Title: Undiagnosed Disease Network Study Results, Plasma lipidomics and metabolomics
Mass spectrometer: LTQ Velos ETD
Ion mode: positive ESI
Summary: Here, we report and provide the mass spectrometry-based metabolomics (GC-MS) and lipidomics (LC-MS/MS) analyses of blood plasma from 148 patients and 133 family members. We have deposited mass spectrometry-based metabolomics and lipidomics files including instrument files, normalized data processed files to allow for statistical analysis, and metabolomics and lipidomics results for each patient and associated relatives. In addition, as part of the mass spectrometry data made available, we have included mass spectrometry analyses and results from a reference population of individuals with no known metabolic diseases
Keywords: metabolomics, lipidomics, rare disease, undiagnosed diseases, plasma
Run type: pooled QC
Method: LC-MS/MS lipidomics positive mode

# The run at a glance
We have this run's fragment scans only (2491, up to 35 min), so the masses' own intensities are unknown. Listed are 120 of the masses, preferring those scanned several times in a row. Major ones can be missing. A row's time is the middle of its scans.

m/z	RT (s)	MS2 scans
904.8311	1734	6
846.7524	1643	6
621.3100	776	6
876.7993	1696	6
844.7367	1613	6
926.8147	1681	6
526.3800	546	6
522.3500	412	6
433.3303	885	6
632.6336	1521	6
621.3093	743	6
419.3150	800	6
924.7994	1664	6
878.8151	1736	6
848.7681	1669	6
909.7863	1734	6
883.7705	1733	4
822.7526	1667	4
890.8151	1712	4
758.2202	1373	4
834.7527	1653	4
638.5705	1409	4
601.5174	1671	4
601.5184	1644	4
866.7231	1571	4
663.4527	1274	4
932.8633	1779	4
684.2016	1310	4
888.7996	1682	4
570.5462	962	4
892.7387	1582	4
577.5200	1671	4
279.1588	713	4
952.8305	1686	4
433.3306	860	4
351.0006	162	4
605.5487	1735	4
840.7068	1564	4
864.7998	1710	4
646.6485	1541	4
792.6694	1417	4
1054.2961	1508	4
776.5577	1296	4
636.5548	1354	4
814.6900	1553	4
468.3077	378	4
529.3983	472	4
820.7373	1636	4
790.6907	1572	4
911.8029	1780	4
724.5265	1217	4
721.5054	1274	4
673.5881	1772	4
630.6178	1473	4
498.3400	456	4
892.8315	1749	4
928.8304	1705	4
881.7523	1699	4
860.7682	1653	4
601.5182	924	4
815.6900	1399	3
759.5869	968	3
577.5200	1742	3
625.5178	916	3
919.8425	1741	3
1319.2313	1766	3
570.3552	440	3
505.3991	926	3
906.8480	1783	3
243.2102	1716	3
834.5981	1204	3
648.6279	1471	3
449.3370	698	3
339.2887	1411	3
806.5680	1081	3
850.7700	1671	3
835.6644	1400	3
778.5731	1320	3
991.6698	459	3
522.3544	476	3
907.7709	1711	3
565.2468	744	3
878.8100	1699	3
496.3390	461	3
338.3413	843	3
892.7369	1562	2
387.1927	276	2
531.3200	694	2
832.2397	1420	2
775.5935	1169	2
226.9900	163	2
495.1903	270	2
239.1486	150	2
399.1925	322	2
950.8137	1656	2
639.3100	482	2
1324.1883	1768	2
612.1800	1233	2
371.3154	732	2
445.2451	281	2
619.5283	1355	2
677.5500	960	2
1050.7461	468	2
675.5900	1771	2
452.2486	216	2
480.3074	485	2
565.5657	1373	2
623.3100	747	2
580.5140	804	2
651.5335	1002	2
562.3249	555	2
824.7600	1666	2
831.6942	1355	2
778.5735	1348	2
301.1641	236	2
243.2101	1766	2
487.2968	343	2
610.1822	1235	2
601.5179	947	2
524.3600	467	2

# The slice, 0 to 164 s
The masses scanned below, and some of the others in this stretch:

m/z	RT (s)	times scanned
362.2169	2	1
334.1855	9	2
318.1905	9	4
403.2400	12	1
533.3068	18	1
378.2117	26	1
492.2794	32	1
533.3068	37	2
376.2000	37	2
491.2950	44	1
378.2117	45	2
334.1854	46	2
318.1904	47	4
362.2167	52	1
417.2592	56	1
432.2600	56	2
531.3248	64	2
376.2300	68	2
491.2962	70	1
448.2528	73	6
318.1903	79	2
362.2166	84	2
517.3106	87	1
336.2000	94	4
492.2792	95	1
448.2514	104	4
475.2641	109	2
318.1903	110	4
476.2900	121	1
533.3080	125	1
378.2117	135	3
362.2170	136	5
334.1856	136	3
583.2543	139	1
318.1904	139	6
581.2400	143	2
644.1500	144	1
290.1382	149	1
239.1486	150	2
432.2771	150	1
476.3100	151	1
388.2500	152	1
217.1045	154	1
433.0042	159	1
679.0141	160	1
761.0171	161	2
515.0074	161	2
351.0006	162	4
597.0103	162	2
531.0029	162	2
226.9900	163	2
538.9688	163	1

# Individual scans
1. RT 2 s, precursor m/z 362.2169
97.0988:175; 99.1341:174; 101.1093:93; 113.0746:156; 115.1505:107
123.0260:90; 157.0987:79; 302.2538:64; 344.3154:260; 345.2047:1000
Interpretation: Ion formula C17H32NO7+; adduct and structure open. This scan alone may not settle the call. Some main peaks are unassigned, so the spectrum may be mixed.

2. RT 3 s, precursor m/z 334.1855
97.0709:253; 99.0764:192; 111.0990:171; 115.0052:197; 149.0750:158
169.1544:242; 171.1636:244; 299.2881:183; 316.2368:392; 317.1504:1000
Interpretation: Unknown.

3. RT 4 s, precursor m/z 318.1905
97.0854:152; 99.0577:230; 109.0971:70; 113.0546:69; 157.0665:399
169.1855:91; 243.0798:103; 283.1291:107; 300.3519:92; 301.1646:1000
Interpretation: Ion formula probably C15H28NO6+.
Peaks: 301.1646 C15H25O6+ loss of NH3

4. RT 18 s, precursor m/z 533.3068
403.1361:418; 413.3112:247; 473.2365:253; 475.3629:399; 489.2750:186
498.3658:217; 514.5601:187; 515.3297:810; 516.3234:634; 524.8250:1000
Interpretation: Ion formula probably C28H46NaO8+. This scan alone may not settle the call. Some main peaks are unassigned, so the spectrum may be mixed.

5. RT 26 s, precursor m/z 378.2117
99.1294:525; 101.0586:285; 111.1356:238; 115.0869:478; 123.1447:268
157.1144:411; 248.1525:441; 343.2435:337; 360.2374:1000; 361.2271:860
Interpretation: By mass alone: 115.0869 C5H11N2O+.

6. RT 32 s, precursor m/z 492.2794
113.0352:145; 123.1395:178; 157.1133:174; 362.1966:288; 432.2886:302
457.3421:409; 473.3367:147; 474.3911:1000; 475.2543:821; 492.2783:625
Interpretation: Ion formula C23H42NO10+; adduct and structure open. This scan alone may not settle the call.

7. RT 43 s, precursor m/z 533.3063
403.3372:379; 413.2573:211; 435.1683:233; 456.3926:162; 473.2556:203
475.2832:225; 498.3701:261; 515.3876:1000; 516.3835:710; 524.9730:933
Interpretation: Ion formula probably C28H46NaO8+. This scan alone may not settle the call. Some main peaks are unassigned, so the spectrum may be mixed.

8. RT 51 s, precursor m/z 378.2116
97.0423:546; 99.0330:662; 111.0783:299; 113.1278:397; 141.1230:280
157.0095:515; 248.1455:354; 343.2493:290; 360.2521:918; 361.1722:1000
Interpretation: Ion formula probably C17H32NO8+. Some main peaks are unassigned, so the spectrum may be mixed.

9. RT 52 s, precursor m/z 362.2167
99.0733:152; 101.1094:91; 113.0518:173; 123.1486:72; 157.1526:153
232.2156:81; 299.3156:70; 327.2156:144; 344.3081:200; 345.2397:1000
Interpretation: Ion formula C17H32NO7+; adduct and structure open. This scan alone may not settle the call. Some main peaks are unassigned, so the spectrum may be mixed.

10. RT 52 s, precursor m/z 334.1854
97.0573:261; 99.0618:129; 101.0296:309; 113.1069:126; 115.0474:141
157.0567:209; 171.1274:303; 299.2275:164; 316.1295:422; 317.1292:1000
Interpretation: By mass alone: 113.1069 C6H13N2+.

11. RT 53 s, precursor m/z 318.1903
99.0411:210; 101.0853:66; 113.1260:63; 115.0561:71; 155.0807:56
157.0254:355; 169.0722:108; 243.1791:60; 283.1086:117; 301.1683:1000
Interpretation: Ion formula probably C15H28NO6+. This scan alone may not settle the call.

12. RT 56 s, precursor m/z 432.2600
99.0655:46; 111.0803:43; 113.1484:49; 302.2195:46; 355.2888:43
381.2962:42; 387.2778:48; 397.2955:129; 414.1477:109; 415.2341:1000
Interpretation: Ion formula probably C22H34N5O4+.
Peaks: 111.0803 C7H11O+ | 415.2341 C22H31N4O4+ loss of NH3

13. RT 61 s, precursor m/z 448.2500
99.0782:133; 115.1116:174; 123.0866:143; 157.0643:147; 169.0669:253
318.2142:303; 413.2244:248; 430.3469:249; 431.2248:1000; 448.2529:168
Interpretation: Mass differences fit NH3 to 431.2248. By mass alone: 115.1116 C7H15O+.

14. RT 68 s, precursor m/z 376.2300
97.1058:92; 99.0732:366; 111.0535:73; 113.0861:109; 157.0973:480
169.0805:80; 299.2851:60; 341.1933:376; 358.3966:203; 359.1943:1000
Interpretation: Mass differences fit H2O + NH3 to 341.1933. By mass alone: 157.0973 C7H13N2O2+.

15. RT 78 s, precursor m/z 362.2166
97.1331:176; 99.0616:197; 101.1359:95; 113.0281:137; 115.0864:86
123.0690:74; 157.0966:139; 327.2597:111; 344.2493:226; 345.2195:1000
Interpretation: Ion formula C17H32NO7+; adduct and structure open. This scan alone may not settle the call. Some main peaks are unassigned, so the spectrum may be mixed.

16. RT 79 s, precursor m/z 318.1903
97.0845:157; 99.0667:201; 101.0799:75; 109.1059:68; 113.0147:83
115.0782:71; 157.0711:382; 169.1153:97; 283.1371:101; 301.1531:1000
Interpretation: Ion formula C15H28NO6+; adduct and structure open. This scan alone may not settle the call.

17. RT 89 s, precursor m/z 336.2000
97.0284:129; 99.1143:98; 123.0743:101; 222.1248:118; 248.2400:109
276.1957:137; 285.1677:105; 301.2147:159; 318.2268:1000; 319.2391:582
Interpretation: By mass alone: 97.0284 C5H5O2+.

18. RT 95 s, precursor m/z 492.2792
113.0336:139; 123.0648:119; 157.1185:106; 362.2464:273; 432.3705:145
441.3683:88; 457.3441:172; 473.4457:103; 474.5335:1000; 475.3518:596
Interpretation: Ion formula C23H42NO10+; adduct and structure open. This scan alone may not settle the call. Some main peaks are unassigned, so the spectrum may be mixed.

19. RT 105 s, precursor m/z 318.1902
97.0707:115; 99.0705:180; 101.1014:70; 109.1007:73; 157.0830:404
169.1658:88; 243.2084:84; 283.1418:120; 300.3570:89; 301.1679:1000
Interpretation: Ion formula probably C15H28NO6+. This scan alone may not settle the call.

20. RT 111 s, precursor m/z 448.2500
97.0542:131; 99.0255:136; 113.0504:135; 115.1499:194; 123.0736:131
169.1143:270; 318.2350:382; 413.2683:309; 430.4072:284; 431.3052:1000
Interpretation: No annotation.

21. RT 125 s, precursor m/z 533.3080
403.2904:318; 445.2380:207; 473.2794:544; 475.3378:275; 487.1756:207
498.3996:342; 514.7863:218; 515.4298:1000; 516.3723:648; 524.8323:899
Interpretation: Ion formula probably C28H46NaO8+. This scan alone may not settle the call. Some main peaks are unassigned, so the spectrum may be mixed.

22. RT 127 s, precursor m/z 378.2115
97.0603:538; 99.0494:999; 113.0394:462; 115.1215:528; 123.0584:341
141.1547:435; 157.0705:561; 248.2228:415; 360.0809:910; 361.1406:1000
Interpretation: Unassigned.

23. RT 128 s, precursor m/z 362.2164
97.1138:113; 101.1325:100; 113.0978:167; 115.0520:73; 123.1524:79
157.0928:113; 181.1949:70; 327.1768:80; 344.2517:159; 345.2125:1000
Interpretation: Ion formula C17H32NO7+; adduct and structure open. This scan alone may not settle the call.

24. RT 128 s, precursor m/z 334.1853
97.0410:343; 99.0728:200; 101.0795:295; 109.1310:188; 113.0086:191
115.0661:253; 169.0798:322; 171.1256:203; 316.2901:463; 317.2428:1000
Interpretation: Ion formula C15H28NO7+; adduct and structure open. This scan alone may not settle the call. Some main peaks are unassigned, so the spectrum may be mixed.

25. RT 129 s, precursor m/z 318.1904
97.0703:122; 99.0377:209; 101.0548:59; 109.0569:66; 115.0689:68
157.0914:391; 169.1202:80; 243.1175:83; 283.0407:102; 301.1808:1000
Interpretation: Ion formula C15H28NO6+; adduct and structure open. This scan alone may not settle the call. Some main peaks are unassigned, so the spectrum may be mixed.

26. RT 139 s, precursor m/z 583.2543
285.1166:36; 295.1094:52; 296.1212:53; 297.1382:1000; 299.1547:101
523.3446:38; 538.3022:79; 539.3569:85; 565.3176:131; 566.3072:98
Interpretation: Ion formula probably C33H35N4O6+. This scan alone may not settle the call.
Peaks: 297.1382 C21H17N2+ | 299.1547 C21H19N2+

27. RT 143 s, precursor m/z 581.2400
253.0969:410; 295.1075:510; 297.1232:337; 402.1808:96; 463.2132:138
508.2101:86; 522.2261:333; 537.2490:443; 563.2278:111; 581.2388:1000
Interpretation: C33H33N4O6+; most likely C33H32N4O6 as [M+H]+. No structure assigned. Likely class: Tetrapyrroles and derivatives.
Peaks: 253.0969 C15H13N2O2+ | 295.1075 C17H15N2O3+ | 297.1232 C17H17N2O3+ | 402.1808 C24H24N3O3+ loss of C9H9NO3 | 463.2132 C29H27N4O2+ loss of C4H6O4 | 537.2490 C32H33N4O4+ loss of CO2 | 563.2278 C33H31N4O5+ loss of H2O | 581.2388 C33H33N4O6+ precursor

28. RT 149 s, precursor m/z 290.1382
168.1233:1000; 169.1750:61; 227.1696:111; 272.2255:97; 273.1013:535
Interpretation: Ion formula probably C16H20NO4+. This scan alone may not settle the call.

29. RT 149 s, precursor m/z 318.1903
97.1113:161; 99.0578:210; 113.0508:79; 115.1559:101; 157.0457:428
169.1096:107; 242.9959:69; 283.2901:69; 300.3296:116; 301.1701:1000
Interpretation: Ion formula C15H28NO6+; adduct and structure open. This scan alone may not settle the call. Some main peaks are unassigned, so the spectrum may be mixed.

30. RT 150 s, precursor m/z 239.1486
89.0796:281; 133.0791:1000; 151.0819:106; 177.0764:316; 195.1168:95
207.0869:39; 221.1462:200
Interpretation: Ion formula C10H23O6+; adduct and structure open. This scan alone may not settle the call. Some main peaks are unassigned, so the spectrum may be mixed.

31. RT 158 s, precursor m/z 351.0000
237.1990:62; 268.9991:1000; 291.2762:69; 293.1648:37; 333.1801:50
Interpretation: Likely salt cluster ion: C8H12O8Na5+. This scan alone may not settle the call.

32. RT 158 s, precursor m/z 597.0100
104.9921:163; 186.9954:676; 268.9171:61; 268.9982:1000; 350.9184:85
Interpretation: Likely salt cluster ion: C14H21O14Na8+.

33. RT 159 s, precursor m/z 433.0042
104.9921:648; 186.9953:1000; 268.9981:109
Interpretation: Likely salt cluster ion: C10H15O10Na6+.

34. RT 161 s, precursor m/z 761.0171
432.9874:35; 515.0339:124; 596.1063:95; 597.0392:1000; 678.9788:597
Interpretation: Likely salt cluster ion: C18H27O18Na10+. This scan alone may not settle the call.

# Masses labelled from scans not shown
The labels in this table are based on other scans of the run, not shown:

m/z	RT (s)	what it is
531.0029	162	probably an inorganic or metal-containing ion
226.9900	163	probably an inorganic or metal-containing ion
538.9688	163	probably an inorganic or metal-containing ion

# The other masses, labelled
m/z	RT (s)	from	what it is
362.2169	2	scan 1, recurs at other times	probably C17H32NO7+ (the spectrum may be mixed) (perhaps background, or a peak's tail)
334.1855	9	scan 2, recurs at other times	not assigned (perhaps background, or a peak's tail)
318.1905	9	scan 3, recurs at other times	tentatively C15H28NO6+ (perhaps background, or a peak's tail)
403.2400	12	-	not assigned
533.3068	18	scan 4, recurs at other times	tentatively C28H46NaO8+ (the spectrum may be mixed) (perhaps background, or a peak's tail)
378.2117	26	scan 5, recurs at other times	not assigned (perhaps background, or a peak's tail)
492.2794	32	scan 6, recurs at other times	probably C23H42NO10+ (perhaps background, or a peak's tail)
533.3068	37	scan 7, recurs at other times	tentatively C28H46NaO8+ (the spectrum may be mixed) (perhaps background, or a peak's tail)
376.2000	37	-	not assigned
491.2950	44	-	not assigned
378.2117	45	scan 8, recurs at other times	tentatively C17H32NO8+ (the spectrum may be mixed) (perhaps background, or a peak's tail)
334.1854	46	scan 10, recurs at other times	not assigned (perhaps background, or a peak's tail)
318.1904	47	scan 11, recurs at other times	tentatively C15H28NO6+ (perhaps background, or a peak's tail)
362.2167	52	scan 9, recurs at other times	probably C17H32NO7+ (the spectrum may be mixed) (perhaps background, or a peak's tail)
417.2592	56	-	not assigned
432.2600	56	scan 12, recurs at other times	tentatively C22H34N5O4+ (perhaps background, or a peak's tail)
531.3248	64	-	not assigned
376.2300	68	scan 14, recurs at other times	not assigned (perhaps background, or a peak's tail)
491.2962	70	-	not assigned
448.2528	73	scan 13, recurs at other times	not assigned (perhaps background, or a peak's tail)
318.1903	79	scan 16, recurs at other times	probably C15H28NO6+ (perhaps background, or a peak's tail)
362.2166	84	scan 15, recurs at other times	probably C17H32NO7+ (the spectrum may be mixed) (perhaps background, or a peak's tail)
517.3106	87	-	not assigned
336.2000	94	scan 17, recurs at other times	not assigned (perhaps background, or a peak's tail)
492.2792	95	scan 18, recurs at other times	probably C23H42NO10+ (the spectrum may be mixed) (perhaps background, or a peak's tail)
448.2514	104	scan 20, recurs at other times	not assigned (perhaps background, or a peak's tail)
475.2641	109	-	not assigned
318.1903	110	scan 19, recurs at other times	tentatively C15H28NO6+ (perhaps background, or a peak's tail)
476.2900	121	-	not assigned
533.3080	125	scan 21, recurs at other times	tentatively C28H46NaO8+ (the spectrum may be mixed) (perhaps background, or a peak's tail)
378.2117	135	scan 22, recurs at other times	not assigned (perhaps background, or a peak's tail)
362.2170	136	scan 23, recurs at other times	probably C17H32NO7+ (perhaps background, or a peak's tail)
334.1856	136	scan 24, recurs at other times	probably C15H28NO7+ (the spectrum may be mixed) (perhaps background, or a peak's tail)
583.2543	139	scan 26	tentatively C33H35N4O6+
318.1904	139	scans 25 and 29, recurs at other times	probably C15H28NO6+ (the spectrum may be mixed) (perhaps background, or a peak's tail)
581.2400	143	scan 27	probably C33H32N4O6 [M+H]+
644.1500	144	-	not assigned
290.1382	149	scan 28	tentatively C16H20NO4+
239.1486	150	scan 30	probably C10H23O6+ (the spectrum may be mixed)
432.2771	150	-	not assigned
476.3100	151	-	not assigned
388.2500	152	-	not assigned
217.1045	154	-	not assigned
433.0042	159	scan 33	probably a salt cluster ion
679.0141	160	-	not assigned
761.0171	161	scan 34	probably a salt cluster ion
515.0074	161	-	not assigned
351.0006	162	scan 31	probably a salt cluster ion
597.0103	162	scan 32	probably a salt cluster ion